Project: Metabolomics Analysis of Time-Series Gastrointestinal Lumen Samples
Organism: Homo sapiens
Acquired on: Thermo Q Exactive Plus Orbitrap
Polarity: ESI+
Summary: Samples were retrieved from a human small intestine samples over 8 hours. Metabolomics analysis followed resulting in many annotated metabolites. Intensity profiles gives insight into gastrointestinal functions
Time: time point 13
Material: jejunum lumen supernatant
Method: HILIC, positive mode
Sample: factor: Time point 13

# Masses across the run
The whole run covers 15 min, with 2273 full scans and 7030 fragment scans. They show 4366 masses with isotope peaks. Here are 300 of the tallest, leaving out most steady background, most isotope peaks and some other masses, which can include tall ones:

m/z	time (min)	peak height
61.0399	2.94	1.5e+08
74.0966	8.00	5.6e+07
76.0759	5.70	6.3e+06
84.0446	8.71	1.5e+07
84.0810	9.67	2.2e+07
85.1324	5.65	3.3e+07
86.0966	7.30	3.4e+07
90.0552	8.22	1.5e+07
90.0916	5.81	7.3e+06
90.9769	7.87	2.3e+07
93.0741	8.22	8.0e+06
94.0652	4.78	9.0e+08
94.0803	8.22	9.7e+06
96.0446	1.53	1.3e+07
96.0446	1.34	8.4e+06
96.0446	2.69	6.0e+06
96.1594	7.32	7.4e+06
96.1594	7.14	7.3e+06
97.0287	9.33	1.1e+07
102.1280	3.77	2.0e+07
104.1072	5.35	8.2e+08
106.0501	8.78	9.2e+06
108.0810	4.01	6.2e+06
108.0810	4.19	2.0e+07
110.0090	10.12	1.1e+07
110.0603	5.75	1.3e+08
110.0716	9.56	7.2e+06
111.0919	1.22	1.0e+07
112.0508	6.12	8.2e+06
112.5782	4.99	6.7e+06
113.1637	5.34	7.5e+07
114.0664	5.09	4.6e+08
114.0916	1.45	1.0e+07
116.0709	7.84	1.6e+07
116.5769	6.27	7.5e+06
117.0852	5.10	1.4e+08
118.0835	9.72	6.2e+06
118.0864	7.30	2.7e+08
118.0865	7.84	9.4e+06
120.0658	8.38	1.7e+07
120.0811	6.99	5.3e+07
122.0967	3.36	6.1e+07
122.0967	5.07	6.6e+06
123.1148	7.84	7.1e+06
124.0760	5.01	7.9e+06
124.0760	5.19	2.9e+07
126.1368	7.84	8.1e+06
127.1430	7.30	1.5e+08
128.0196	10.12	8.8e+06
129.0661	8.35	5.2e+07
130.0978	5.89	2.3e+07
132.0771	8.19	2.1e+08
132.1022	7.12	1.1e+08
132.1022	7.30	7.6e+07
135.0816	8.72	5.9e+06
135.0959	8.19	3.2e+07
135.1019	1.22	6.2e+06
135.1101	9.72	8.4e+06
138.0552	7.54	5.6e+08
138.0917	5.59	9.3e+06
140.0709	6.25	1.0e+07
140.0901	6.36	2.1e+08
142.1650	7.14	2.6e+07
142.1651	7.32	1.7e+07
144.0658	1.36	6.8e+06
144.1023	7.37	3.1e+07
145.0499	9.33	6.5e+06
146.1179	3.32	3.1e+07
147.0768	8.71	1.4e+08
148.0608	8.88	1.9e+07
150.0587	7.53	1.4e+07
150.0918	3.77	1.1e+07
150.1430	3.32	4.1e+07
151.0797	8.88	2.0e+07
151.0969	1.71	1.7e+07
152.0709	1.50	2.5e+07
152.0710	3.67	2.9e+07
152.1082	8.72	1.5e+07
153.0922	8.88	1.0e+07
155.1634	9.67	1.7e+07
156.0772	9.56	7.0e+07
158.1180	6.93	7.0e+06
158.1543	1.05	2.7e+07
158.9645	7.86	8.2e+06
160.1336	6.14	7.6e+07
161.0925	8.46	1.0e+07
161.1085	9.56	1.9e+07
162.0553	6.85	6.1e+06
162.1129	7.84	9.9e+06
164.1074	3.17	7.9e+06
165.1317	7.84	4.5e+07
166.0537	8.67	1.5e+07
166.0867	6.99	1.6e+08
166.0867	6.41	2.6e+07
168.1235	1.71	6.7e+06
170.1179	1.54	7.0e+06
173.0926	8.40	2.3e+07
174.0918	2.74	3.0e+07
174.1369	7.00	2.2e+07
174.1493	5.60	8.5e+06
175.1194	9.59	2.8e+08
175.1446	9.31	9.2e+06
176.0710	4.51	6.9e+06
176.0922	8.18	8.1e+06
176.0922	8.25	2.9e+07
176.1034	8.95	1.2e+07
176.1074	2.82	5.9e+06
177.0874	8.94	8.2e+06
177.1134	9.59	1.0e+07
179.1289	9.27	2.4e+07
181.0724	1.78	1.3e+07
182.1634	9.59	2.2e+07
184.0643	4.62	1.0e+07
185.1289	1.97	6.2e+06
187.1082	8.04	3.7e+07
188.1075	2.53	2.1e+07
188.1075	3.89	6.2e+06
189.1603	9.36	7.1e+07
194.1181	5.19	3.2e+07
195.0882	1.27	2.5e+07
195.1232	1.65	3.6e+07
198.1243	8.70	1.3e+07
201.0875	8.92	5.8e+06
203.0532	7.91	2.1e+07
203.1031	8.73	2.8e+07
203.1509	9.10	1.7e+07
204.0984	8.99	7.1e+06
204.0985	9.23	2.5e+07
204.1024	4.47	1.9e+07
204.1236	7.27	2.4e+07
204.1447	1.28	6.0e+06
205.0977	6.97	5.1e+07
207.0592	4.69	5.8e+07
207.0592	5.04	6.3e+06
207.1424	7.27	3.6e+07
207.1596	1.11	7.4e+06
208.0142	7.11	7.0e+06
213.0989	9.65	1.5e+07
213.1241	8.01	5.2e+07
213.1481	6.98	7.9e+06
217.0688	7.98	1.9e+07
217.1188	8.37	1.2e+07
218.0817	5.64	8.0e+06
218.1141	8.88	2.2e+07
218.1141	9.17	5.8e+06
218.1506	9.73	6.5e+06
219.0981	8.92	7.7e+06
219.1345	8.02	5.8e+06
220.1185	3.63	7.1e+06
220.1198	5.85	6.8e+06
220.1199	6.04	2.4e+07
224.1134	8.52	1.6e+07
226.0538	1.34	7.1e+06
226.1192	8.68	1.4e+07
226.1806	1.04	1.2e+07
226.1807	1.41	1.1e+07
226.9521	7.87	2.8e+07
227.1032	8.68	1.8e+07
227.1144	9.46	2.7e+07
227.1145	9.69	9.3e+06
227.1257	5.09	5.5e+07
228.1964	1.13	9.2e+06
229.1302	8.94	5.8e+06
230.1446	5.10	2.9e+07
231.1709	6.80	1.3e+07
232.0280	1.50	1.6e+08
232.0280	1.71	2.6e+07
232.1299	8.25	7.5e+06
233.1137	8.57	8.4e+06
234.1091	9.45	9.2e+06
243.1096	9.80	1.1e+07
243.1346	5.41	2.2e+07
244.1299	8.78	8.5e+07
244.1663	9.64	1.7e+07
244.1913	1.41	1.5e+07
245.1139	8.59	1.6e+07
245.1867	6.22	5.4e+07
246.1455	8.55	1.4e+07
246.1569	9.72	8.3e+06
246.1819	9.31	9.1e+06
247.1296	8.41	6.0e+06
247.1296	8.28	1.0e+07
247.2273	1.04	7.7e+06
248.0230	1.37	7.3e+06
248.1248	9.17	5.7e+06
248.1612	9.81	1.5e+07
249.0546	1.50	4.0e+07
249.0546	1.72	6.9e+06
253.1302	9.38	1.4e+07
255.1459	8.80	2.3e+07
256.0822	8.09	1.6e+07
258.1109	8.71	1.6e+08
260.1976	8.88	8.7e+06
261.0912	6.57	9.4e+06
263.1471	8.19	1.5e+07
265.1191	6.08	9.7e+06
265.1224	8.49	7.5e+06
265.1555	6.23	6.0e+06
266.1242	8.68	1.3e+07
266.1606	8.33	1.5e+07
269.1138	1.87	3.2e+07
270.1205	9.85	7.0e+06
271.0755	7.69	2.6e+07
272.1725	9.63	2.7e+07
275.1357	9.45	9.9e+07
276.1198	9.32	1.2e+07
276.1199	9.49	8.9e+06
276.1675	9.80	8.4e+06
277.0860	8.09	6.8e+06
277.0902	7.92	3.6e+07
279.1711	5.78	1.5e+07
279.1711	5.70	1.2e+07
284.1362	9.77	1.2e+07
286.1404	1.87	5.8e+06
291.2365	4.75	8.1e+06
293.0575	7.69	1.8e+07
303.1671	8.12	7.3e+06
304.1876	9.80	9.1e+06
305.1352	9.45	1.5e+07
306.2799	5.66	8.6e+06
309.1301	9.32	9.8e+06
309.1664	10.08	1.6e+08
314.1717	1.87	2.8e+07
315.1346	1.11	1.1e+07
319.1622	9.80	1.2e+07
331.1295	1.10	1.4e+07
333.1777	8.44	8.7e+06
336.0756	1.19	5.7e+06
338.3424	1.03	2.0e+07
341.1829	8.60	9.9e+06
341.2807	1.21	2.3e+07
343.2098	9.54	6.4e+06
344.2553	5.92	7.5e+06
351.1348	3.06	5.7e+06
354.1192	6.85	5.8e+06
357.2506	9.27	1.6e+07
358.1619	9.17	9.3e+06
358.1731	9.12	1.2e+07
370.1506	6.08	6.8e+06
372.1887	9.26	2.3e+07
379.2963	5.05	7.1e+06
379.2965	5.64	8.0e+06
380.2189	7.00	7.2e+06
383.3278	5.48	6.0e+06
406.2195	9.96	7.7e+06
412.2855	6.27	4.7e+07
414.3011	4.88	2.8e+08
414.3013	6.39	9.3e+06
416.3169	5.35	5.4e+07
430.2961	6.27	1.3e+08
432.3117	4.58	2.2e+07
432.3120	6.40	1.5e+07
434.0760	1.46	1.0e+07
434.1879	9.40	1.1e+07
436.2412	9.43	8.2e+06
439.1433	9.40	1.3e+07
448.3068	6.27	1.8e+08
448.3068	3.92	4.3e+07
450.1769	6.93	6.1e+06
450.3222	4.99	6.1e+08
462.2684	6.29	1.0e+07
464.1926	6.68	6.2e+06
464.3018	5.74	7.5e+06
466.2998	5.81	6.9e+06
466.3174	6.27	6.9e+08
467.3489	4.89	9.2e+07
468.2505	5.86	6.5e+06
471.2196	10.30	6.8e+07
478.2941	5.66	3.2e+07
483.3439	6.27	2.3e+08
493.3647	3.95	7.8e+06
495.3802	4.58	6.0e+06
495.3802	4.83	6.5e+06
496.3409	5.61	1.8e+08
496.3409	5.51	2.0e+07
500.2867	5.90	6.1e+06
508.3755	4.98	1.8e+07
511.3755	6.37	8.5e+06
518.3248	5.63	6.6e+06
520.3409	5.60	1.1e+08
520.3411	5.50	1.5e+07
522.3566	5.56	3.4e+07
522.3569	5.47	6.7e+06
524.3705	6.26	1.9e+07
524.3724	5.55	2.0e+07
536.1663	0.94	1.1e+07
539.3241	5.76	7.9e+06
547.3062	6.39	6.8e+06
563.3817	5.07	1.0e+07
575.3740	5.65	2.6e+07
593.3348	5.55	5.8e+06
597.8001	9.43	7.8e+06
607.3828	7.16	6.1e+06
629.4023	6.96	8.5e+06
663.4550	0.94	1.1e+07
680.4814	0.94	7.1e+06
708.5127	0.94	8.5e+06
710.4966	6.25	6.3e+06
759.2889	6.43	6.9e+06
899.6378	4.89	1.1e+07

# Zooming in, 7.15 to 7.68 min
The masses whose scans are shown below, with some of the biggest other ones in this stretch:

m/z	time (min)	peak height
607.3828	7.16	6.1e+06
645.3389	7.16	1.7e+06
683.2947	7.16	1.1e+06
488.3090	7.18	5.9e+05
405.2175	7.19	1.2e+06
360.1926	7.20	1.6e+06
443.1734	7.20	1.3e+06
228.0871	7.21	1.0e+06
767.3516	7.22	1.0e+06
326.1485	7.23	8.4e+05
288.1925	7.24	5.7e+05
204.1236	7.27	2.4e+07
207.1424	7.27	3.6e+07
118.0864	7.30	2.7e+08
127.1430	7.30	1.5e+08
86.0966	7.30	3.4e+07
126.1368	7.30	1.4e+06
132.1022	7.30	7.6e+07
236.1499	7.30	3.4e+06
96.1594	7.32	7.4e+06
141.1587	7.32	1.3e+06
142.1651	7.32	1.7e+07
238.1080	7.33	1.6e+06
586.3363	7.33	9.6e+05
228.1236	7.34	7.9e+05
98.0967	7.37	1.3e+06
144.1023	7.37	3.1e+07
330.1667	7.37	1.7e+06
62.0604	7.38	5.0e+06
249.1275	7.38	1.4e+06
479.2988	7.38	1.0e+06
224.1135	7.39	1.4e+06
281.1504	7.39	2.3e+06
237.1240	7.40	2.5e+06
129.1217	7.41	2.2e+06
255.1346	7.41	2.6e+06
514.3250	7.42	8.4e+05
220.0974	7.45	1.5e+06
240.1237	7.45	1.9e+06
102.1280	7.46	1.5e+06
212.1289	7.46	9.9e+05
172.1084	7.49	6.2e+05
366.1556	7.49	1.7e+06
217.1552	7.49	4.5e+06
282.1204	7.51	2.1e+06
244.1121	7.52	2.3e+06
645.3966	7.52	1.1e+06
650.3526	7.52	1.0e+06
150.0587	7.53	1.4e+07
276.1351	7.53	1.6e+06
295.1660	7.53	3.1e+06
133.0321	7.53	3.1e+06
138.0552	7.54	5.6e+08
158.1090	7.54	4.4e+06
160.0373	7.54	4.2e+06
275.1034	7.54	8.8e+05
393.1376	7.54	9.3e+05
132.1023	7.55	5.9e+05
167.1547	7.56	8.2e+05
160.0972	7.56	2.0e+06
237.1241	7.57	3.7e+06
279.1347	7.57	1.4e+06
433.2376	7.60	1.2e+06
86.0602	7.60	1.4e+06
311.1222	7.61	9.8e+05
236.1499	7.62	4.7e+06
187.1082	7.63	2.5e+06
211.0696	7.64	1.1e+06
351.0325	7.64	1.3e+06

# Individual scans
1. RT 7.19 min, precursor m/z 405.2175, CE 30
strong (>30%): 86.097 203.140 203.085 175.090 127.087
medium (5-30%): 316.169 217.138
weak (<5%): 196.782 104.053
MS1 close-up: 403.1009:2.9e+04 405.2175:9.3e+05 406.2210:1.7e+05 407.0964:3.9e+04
Ion C17H33N4O5S+, likely [M+H]+ of C17H32N4O5S; structure open. Confidence 0.99.
Peak assignments:
  316.169 C14H26N3O3S+ (C3H7NO2 lost)
  217.138 C10H21N2OS+ (C7H12N2O4 lost)
  203.140 C9H19N2O3+
  175.090 C7H15N2OS+
  127.087 C6H11N2O+
  86.097 C5H12N+

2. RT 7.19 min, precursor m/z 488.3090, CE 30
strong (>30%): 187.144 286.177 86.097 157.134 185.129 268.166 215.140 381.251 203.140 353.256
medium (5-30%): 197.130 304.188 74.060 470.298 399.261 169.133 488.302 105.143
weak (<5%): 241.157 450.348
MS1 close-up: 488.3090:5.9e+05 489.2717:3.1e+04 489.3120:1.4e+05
Ion C22H42N5O7+, likely [M+H]+ of C22H41N5O7; structure open. Confidence 0.99.
Peak assignments:
  470.298 C22H40N5O6+ (H2O lost)
  399.261 C19H35N4O5+ (C3H7NO2 lost)
  381.251 C19H33N4O4+ (C3H9NO3 lost)
  353.256 C18H33N4O3+ (C4H9NO4 lost)
  304.188 C13H26N3O5+ (C9H16N2O2 lost)
  286.177 C13H24N3O4+
  268.166 C13H22N3O3+
  215.140 C10H19N2O3+
  203.140 C9H19N2O3+
  197.130 C10H17N2O2+
  187.144 C9H19N2O2+
  185.129 C9H17N2O2+
  169.133 C9H17N2O+
  157.134 C8H17N2O+
  86.097 C5H12N+
  74.060 C3H8NO+
Candidates for C22H41N5O7 [M+H]+, with the chance of each:
  CC(C)CC(NC(=O)C(C)N)C(=O)NC(C(=O)NC(CC(C)C)C(=O)NC(C)C(=O)O)C(C)O (in silico) (0.12)
  none of these (0.88)

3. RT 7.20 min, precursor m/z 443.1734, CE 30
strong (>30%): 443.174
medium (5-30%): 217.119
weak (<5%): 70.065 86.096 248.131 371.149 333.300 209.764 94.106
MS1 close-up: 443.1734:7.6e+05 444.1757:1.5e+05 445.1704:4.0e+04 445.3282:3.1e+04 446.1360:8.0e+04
Elutes with scan 1, and together they fit one molecule, C17H32N4O5S, as [M+H]+ there and [M+K]+ here. So this ion is probably C17H32KN4O5S+.
Peak assignments:
  443.174 C17H32KN4O5S+ precursor
  371.149 C17H24KN4O3+
  248.131 C11H22NO3S+ (C6H10KN3O2 lost)
  217.119 C9H17N2O4+
  86.096 C5H12N+
  70.065 C4H8N+

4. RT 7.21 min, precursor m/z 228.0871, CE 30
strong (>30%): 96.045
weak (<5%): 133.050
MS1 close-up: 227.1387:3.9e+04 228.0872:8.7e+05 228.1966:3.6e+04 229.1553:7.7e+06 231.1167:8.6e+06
Ion formula C10H14NO5+; adduct and structure open. Confidence 0.99.
Peak assignments:
  96.045 C5H6NO+ (C5H8O4 lost)

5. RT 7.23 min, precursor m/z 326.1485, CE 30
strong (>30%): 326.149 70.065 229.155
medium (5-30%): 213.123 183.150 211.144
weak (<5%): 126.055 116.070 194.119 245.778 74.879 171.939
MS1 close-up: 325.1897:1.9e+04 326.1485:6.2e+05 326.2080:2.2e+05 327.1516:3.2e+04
Ion C13H25KN3O4+, likely [M+K]+ of C13H25N3O4; structure open. Another ion of the same compound would help confirm this. Confidence 0.93.
Peak assignments:
  326.149 C13H25KN3O4+ precursor
  229.155 C11H21N2O3+ (C2H4KNO lost)
  213.123 C10H17N2O3+ (C3H8KNO lost)
  211.144 C11H19N2O2+ (C2H6KNO2 lost)
  194.119 C11H16NO2+
  183.150 C10H19N2O+ (C3H6KNO3 lost)
  126.055 C6H8NO2+
  116.070 C5H10NO2+
  70.065 C4H8N+

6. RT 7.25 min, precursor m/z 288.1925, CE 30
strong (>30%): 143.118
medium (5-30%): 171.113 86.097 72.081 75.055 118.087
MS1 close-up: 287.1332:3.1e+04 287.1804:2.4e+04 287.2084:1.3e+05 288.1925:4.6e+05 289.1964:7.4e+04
Comes out with scan 5, and together they fit one molecule, C13H25N3O4, as [M+K]+ there and [M+H]+ here. The ion is then C13H26N3O4+.
Peak assignments:
  171.113 C8H15N2O2+ (C5H11NO2 lost)
  143.118 C7H15N2O+ (C6H11NO3 lost)
  118.087 C5H12NO2+ (C8H14N2O2 lost)
  86.097 C5H12N+
  75.055 C2H7N2O+
  72.081 C4H10N+
Candidates for C13H25N3O4 [M+H]+, with the chance of each:
  Gly-Ile-Val, CCC(C)C(NC(=O)CN)C(=O)NC(C(=O)O)C(C)C (0.23)
  Gly-Leu-Val, CC(C)CC(NC(=O)CN)C(=O)NC(C(=O)O)C(C)C (0.07)
  none of these (0.70)

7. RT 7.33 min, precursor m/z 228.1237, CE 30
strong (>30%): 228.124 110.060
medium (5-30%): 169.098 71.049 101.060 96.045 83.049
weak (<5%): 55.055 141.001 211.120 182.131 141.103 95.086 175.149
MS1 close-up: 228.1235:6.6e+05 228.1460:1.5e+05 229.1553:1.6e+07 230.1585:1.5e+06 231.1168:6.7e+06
Ion formula C11H18NO4+; adduct and structure open. Confidence 0.94.
Peak assignments:
  228.124 C11H18NO4+ precursor
  110.060 C6H8NO+ (C5H10O3 lost)
  101.060 C5H9O2+ (C6H9NO2 lost)
  96.045 C5H6NO+ (C6H12O3 lost)
  95.086 C7H11+ (C4H7NO4 lost)
  83.049 C5H7O+ (C6H11NO3 lost)
  71.049 C4H7O+ (C7H11NO3 lost)
  55.055 C4H7+ (C7H11NO4 lost)

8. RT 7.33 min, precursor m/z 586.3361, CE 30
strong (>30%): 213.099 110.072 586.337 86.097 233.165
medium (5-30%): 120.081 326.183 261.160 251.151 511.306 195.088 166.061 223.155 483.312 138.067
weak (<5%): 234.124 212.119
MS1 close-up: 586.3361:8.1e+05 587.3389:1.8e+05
Ion C29H44N7O6+, likely [M+H]+ of C29H43N7O6; structure open. Confidence 0.99. Likely class: Polypeptides.
Peak assignments:
  586.337 C29H44N7O6+ precursor
  326.183 C14H24N5O4+
  261.160 C15H21N2O2+
  251.151 C12H19N4O2+
  234.124 C12H16N3O2+
  233.165 C14H21N2O+
  213.099 C8H13N4O3+
  212.119 C13H14N3+
  195.088 C8H11N4O2+
  166.061 C7H8N3O2+
  138.067 C6H8N3O+
  120.081 C8H10N+
  110.072 C5H8N3+
  86.097 C5H12N+

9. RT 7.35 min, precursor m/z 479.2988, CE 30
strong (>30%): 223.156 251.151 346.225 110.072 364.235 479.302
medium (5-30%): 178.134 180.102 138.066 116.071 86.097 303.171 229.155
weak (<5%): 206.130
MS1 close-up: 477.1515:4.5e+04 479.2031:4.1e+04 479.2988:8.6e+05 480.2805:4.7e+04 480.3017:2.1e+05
Ion C23H39N6O5+, likely [M+H]+ of C23H38N6O5; structure open. Confidence 1.00.
Peak assignments:
  479.302 C23H39N6O5+ precursor
  364.235 C18H30N5O3+ (C5H9NO2 lost)
  346.225 C18H28N5O2+ (C5H11NO3 lost)
  303.171 C17H23N2O3+ (C6H16N4O2 lost)
  251.151 C12H19N4O2+
  229.155 C11H21N2O3+
  223.156 C11H19N4O+
  206.130 C11H16N3O+
  180.102 C10H14NO2+
  178.134 C10H16N3+
  138.066 C6H8N3O+
  116.071 C5H10NO2+
  110.072 C5H8N3+
  86.097 C5H12N+
Candidates for C23H38N6O5 [M+H]+, with the chance of each:
  CC(C)CC(NC(=O)C(N)Cc1cnc[nH]1)C(=O)NC(CC(C)C)C(=O)N1CCCC1C(=O)O (in silico) (0.08)
  CC(C)CC(N)C(=O)NC(Cc1cnc[nH]1)C(=O)NC(CC(C)C)C(=O)N1CCCC1C(=O)O (in silico) (0.05)
  none of these (0.87)

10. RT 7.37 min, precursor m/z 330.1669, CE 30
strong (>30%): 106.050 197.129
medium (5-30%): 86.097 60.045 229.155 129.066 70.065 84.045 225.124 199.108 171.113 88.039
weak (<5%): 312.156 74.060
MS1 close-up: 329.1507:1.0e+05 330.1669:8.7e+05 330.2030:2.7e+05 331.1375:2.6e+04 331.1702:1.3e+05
Ion formula C14H24N3O6+; adduct and structure open. Confidence 1.00. Likely class: Carboxylic acids and derivatives.
Peak assignments:
  312.156 C14H22N3O5+ (H2O lost)
  229.155 C11H21N2O3+ (C3H3NO3 lost)
  225.124 C11H17N2O3+ (C3H7NO3 lost)
  199.108 C9H15N2O3+ (C5H9NO3 lost)
  197.129 C10H17N2O2+ (C4H7NO4 lost)
  171.113 C8H15N2O2+ (C6H9NO4 lost)
  129.066 C5H9N2O2+
  106.050 C3H8NO3+
  88.039 C3H6NO2+
  86.097 C5H12N+
  84.045 C4H6NO+
  70.065 C4H8N+
  60.045 C2H6NO+
Candidates, with the chance of each:
  Glu-Leu-Ser, CC(C)CC(NC(=O)C(N)CCC(=O)O)C(=O)NC(CO)C(=O)O as [M+H-H2O]+ (0.12)
  CC(C)CC(NC(=O)C1CCC(=O)N1)C(=O)NC(CO)C(=O)O as [M+H]+ (in silico) (0.07)
  Glu-Ile-Ser, CCC(C)C(NC(=O)C(N)CCC(=O)O)C(=O)NC(CO)C(=O)O as [M+H-H2O]+ (0.04)
  none of these (0.77)

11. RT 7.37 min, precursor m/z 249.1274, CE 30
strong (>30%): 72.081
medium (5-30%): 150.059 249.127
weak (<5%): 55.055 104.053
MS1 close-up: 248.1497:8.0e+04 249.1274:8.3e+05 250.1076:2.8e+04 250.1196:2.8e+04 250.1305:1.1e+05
[M+H]+ of C10H20N2O3S; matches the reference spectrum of CSCCC(NC(=O)C(N)C(C)C)C(=O)O.
Peak assignments:
  249.127 C10H21N2O3S+ precursor
  150.059 C5H12NO2S+ from *NC(CCSC)C(=O)O
  104.053 C4H10NS+ (C6H11NO3 lost)
  72.081 C4H10N+ valine immonium
  55.055 C4H7+ (C6H14N2O3S lost)

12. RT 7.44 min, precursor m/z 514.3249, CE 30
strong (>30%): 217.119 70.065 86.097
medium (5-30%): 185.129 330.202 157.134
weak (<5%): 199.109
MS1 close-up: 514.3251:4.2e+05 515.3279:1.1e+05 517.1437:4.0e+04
Ion C24H44N5O7+, likely [M+H]+ of C24H43N5O7; structure open. Confidence 0.98.
Peak assignments:
  217.119 C9H17N2O4+
  185.129 C9H17N2O2+
  157.134 C8H17N2O+
  86.097 C5H12N+
  70.065 C4H8N+

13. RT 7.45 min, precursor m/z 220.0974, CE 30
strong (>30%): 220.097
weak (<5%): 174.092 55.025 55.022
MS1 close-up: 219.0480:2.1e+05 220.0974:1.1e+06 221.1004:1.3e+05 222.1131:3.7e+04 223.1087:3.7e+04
Ion formula C12H14NO3+; adduct and structure open. Confidence 1.00.
Peak assignments:
  220.097 C12H14NO3+ precursor
  174.092 C11H12NO+ (CH2O2 lost)

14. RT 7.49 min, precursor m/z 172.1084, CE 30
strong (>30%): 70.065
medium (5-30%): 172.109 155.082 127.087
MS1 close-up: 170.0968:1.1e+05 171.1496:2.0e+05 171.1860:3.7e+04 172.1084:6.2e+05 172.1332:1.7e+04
Ion C7H14N3O2+, likely [M+H]+ of C7H13N3O2; structure open. Confidence 0.85.
Peak assignments:
  172.109 C7H14N3O2+ precursor
  155.082 C7H11N2O2+ (NH3 lost)
  127.087 C6H11N2O+ (CH3NO lost)
  70.065 C4H8N+ (C3H6N2O2 lost)
Candidates, with the chance of each:
  Cyclo-prolylglycine, O=C1NCC(=O)N2CCCC12 as [M+NH4]+ (0.12)
  N-(2-amino-2-oxoethyl)pyrrolidine-2-carboxamide, NC(=O)CNC(=O)C1CCCN1 as [M+H]+ (0.11)
  8-amino-[1,4]diazonane-2,5-dione, NC1CCCNC(=O)CNC1=O as [M+H]+ (0.04)
  none of these (0.73)

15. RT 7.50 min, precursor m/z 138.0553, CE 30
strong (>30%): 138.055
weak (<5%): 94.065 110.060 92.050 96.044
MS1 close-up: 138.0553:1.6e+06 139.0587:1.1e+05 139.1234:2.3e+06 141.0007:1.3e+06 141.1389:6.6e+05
Ion formula C7H8NO2+; adduct and structure open. Confidence 1.00. Likely class: Pyridines and derivatives.
Peak assignments:
  138.055 C7H8NO2+ precursor
  110.060 C6H8NO+ (CO lost)
  96.044 C5H6NO+ (C2H2O lost)
  94.065 C6H8N+ (CO2 lost)
  92.050 C6H6N+ (CH2O2 lost)

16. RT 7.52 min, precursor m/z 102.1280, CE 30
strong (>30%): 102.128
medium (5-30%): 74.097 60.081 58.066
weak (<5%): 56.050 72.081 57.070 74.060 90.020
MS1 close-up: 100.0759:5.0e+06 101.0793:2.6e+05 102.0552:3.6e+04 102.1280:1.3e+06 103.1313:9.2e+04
Ion formula C6H16N+; adduct and structure open. Confidence 1.00. Likely class: Organonitrogen compounds.
Peak assignments:
  102.128 C6H16N+ precursor
  74.097 C4H12N+ (C2H4 lost)
  72.081 C4H10N+ (C2H6 lost)
  60.081 C3H10N+ (C3H6 lost)
  58.066 C3H8N+ (C3H8 lost)
  57.070 C4H9+ (C2H7N lost)

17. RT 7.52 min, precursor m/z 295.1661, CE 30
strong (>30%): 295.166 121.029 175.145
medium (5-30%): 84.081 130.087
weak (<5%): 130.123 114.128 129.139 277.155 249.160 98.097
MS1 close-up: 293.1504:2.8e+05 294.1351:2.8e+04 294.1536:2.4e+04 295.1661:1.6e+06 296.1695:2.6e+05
Ion C15H23N2O4+, likely [M+H]+ of C15H22N2O4; structure open. Confidence 0.98.
Peak assignments:
  295.166 C15H23N2O4+ precursor
  277.155 C15H21N2O3+ (H2O lost)
  175.145 C8H19N2O2+ (C7H4O2 lost)
  130.123 C7H16NO+ (C8H7NO3 lost)
  130.087 C6H12NO2+ (C9H11NO2 lost)
  129.139 C7H17N2+ (C8H6O4 lost)
  121.029 C7H5O2+ (C8H18N2O2 lost)
  114.128 C7H16N+ (C8H7NO4 lost)
  84.081 C5H10N+

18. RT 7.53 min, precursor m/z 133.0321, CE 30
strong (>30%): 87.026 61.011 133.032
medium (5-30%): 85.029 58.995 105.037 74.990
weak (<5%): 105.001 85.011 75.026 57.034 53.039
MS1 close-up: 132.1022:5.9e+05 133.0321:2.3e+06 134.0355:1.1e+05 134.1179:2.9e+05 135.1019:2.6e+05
Ion formula C5H9O2S+; adduct and structure open. Confidence 1.00.
Peak assignments:
  133.032 C5H9O2S+ precursor
  105.037 C4H9OS+ (CO lost)
  105.001 C3H5O2S+ (C2H4 lost)
  87.026 C4H7S+ (CH2O2 lost)
  85.029 C4H5O2+ (CH4S lost)
  85.011 C4H5S+ (CH4O2 lost)
  75.026 C3H7S+ (C2H2O2 lost)
  74.990 C2H3OS+ (C3H6O lost)
  61.011 C2H5S+ (C3H4O2 lost)
  58.995 C2H3S+ (C3H6O2 lost)

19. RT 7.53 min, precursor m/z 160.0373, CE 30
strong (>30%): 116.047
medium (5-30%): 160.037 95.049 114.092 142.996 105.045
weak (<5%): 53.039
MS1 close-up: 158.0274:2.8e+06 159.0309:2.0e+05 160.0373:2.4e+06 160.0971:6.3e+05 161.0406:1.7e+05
Comes out with scan 15, and the two masses fit one molecule, C7H7NO2, as [M+H]+ there and [M+Na]+ here. Likely phenylcarbamic acid, O=C(O)Nc1ccccc1 (C7H7NO2, [M+Na]+). Confidence 0.72.
Peak assignments:
  160.037 C7H7NNaO2+ precursor
  116.047 C6H7NNa+ (CO2 lost)
  95.049 C6H7O+ (CNNaO lost)
Candidates for C7H7NO2 [M+Na]+, with the chance of each:
  phenylcarbamic acid, O=C(O)Nc1ccccc1 (0.72)
  none of these (0.28)

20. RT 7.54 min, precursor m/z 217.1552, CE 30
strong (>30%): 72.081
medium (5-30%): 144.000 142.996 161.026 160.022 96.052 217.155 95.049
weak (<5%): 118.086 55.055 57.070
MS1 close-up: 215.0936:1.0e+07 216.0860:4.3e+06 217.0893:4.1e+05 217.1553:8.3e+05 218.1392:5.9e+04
Ion C10H21N2O3+, likely [M+H]+ of C10H20N2O3; structure open. Confidence 1.00.
Peak assignments:
  217.155 C10H21N2O3+ precursor
  118.086 C5H12NO2+ (C5H9NO lost)
  95.049 C6H7O+
  72.081 C4H10N+ (C6H11NO3 lost)
Candidates for C10H20N2O3 [M+H]+, with the chance of each:
  Valylvaline, CC(C)C(N)C(=O)NC(C(=O)O)C(C)C (0.15)
  none of these (0.85)

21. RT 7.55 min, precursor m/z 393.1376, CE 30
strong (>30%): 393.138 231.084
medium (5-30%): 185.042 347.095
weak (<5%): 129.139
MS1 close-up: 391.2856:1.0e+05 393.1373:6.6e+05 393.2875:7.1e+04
Ion C14H26NaO11+, likely [M+Na]+ of C14H26O11; structure open. Confidence 0.98.
Peak assignments:
  393.138 C14H26NaO11+ precursor
  347.095 C12H20NaO10+ (C2H6O lost)
  231.084 C8H16NaO6+ (C6H10O5 lost)
  185.042 C6H10NaO5+
Candidates for C14H26O11 [M+Na]+, with the chance of each:
  CCOC1OC(CO)C(O)C(O)C1OC1OC(CO)C(O)C(O)C1O (0.14)
  CCOC1(COC2(CO)OC(CO)C(O)C2O)OC(CO)C(O)C1O (0.08)
  none of these (0.78)

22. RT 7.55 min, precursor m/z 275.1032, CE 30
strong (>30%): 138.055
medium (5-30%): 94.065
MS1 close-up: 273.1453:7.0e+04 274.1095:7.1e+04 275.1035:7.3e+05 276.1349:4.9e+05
Elutes with scan 19, and the two masses fit one molecule, C7H7NO2, as [M+Na]+ there and [2M+H]+ here. That would make the ion C14H15N2O4+.
Peak assignments:
  138.055 C7H8NO2+ (C7H7NO2 lost)
  94.065 C6H8N+ (C8H7NO4 lost)

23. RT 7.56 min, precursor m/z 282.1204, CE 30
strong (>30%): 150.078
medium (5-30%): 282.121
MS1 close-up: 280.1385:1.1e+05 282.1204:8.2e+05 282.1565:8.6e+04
Ion formula C11H16N5O4+; adduct and structure open. Confidence 1.00.
Peak assignments:
  282.121 C11H16N5O4+ precursor
  150.078 C6H8N5+ (C5H8O4 lost)

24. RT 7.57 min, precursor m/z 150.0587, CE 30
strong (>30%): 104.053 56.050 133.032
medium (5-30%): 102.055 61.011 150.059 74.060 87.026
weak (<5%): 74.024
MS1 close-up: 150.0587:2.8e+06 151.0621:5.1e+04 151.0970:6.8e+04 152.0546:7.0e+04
[M+H]+, C5H11NO2S, CSCCC(N)C(=O)O, Methionine [level 2].
Peak assignments:
  150.059 C5H12NO2S+ precursor
  133.032 C5H9O2S+ (NH3 lost)
  104.053 C4H10NS+ (CH2O2 lost)
  102.055 C4H8NO2+ (CH4S lost)
  87.026 C4H7S+ (CH5NO2 lost)
  74.060 C3H8NO+ (C2H4OS lost)
  74.024 C2H4NO2+ (C3H8S lost)
  61.011 C2H5S+ (C3H7NO2 lost)
  56.050 C3H6N+ (C2H6O2S lost)

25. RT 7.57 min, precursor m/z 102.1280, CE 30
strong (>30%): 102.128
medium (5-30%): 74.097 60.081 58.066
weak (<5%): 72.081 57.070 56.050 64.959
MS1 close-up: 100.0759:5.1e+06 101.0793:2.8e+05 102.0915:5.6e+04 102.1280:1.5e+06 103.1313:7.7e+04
Ion formula C6H16N+; adduct and structure open. Confidence 1.00.
Peak assignments:
  102.128 C6H16N+ precursor
  74.097 C4H12N+ (C2H4 lost)
  72.081 C4H10N+ (C2H6 lost)
  60.081 C3H10N+ (C3H6 lost)
  58.066 C3H8N+ (C3H8 lost)
  57.070 C4H9+ (C2H7N lost)

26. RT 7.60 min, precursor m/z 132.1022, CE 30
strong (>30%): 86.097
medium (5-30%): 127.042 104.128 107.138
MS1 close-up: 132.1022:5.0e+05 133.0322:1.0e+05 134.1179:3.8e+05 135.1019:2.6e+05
Ion C6H14NO2+, likely [M+H]+ of C6H13NO2; structure open. Confidence 0.93.
Peak assignments:
  86.097 C5H12N+ (CH2O2 lost)
Candidates for C6H13NO2 [M+H]+, with the chance of each:
  Isoleucine, CCC(C)C(N)C(=O)O (0.27)
  Leucine, CC(C)CC(N)C(=O)O (0.05)
  none of these (0.68)

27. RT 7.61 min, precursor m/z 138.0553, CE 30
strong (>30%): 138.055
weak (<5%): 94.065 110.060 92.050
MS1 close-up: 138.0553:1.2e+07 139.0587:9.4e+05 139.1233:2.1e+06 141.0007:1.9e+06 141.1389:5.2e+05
Comes out with scan 19, and the two masses fit one molecule, C7H7NO2, as [M+Na]+ there and [M+H]+ here. That would make the ion C7H8NO2+.
Peak assignments:
  138.055 C7H8NO2+ precursor
  110.060 C6H8NO+ (CO lost)
  94.065 C6H8N+ (CO2 lost)
  92.050 C6H6N+ (CH2O2 lost)

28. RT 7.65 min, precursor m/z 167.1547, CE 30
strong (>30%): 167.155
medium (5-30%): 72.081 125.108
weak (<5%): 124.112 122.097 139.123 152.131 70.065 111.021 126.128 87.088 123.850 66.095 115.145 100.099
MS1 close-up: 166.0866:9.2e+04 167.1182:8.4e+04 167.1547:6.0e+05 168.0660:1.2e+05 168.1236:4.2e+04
Ion formula C10H19N2+; adduct and structure open. Confidence 1.00.
Peak assignments:
  167.155 C10H19N2+ precursor
  139.123 C8H15N2+ (C2H4 lost)
  126.128 C8H16N+ (C2H3N lost)
  125.108 C7H13N2+ (C3H6 lost)
  124.112 C8H14N+ (C2H5N lost)
  122.097 C8H12N+ (C2H7N lost)
  72.081 C4H10N+ (C6H9N lost)
  70.065 C4H8N+ (C6H11N lost)

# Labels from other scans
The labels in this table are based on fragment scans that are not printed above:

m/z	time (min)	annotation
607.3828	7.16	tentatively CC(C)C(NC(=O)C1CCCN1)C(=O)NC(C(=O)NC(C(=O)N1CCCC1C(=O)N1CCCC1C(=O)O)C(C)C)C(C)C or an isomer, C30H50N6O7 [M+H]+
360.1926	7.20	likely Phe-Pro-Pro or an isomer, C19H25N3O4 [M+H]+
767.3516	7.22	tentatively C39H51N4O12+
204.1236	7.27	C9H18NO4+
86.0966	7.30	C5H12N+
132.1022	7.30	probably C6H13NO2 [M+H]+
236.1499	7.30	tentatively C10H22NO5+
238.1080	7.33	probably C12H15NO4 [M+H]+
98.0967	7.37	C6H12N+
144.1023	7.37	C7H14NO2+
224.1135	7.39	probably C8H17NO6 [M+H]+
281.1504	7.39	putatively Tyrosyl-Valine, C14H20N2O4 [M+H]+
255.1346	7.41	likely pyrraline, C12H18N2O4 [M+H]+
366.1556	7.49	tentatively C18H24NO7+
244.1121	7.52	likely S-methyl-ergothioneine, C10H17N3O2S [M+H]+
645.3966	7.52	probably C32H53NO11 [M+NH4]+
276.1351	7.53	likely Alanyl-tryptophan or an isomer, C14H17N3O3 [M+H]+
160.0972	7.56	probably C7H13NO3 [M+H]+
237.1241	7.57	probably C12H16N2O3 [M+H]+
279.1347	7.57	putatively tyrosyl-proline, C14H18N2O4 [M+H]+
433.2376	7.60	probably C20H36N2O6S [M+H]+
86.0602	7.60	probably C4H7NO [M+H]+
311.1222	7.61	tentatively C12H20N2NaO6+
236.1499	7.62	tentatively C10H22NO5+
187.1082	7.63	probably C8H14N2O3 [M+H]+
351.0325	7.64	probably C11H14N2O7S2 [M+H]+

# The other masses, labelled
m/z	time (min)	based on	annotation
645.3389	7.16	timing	probably [M+K]+ of the molecule that gives 607.3828 (C30H50N6O7)
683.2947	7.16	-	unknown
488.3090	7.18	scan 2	probably C22H41N5O7 [M+H]+
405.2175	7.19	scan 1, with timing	probably [M+H]+ of the molecule that gives 443.1734 (C17H32N4O5S)
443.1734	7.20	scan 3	probably C17H32N4O5S [M+K]+
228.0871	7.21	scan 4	C10H14NO5+
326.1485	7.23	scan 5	probably C13H25N3O4 [M+K]+
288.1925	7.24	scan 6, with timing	probably [M+H]+ of the molecule that gives 326.1485 (C13H25N3O4)
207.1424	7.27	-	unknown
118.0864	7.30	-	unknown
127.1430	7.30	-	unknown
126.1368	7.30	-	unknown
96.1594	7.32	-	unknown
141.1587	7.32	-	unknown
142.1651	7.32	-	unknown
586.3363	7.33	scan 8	probably C29H43N7O6 [M+H]+
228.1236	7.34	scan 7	C11H18NO4+
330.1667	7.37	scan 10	C14H24N3O6+
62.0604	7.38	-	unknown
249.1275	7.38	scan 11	putatively CSCCC(NC(=O)C(N)C(C)C)C(=O)O, C10H20N2O3S [M+H]+
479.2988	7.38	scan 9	probably C23H38N6O5 [M+H]+
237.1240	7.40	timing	probably [M+H-H2O]+ of the molecule that gives 255.1346 (likely pyrraline)
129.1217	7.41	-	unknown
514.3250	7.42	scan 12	probably C24H43N5O7 [M+H]+
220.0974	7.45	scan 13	C12H14NO3+
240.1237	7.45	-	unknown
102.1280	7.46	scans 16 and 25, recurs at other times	C6H16N+ (perhaps background, or a peak's tail)
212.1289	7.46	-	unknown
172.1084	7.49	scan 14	probably C7H13N3O2 [M+H]+
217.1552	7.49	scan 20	probably C10H20N2O3 [M+H]+
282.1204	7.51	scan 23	C11H16N5O4+
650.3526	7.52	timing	probably [M+Na]+ of the molecule that gives 645.3966 (C32H53NO11)
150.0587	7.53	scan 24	putatively Methionine, C5H11NO2S [M+H]+
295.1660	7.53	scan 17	probably C15H22N2O4 [M+H]+
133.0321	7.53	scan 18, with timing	probably [M+H-NH3]+ of the molecule that gives 150.0587 (putatively Methionine)
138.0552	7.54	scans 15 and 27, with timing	probably [M+H]+ of the molecule that gives 160.0373 (likely phenylcarbamic acid)
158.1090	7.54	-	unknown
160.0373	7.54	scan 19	likely phenylcarbamic acid, C7H7NO2 [M+Na]+
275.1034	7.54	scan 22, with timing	probably [2M+H]+ of the molecule that gives 160.0373 (likely phenylcarbamic acid)
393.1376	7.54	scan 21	probably C14H26O11 [M+Na]+
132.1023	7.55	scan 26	probably C6H13NO2 [M+H]+
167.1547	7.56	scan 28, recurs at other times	C10H19N2+ (perhaps background, or a peak's tail)
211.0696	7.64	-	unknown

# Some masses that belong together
- At 7.16 min, 2 masses probably come from one molecule, tentatively CC(C)C(NC(=O)C1CCCN1)C(=O)NC(C(=O)NC(C(=O)N1CCCC1C(=O)N1CCCC1C(=O)O)C(C)C)C(C)C or an isomer (C30H50N6O7): 607.3828 [M+H]+ and 645.3389 [M+K]+.
- At 7.20 min, 2 masses probably come from one molecule, C17H32N4O5S: 443.1734 [M+K]+ and 405.2175 [M+H]+.
- At 7.23 min, 2 masses probably come from one molecule, C13H25N3O4: 326.1485 [M+K]+ and 288.1925 [M+H]+.
- At 7.41 min, 2 masses probably come from one molecule, likely pyrraline (C12H18N2O4): 255.1346 [M+H]+ and 237.1240 [M+H-H2O]+.
- At 7.52 min, 2 masses probably come from one molecule, C32H53NO11: 645.3966 [M+NH4]+ and 650.3526 [M+Na]+.
- At 7.53 min, 2 masses probably come from one molecule, putatively Methionine (C5H11NO2S): 150.0587 [M+H]+ and 133.0321 [M+H-NH3]+.
- At 7.54 min, 3 masses probably come from one molecule, likely phenylcarbamic acid (C7H7NO2): 160.0373 [M+Na]+, 138.0552 [M+H]+ and 275.1034 [2M+H]+.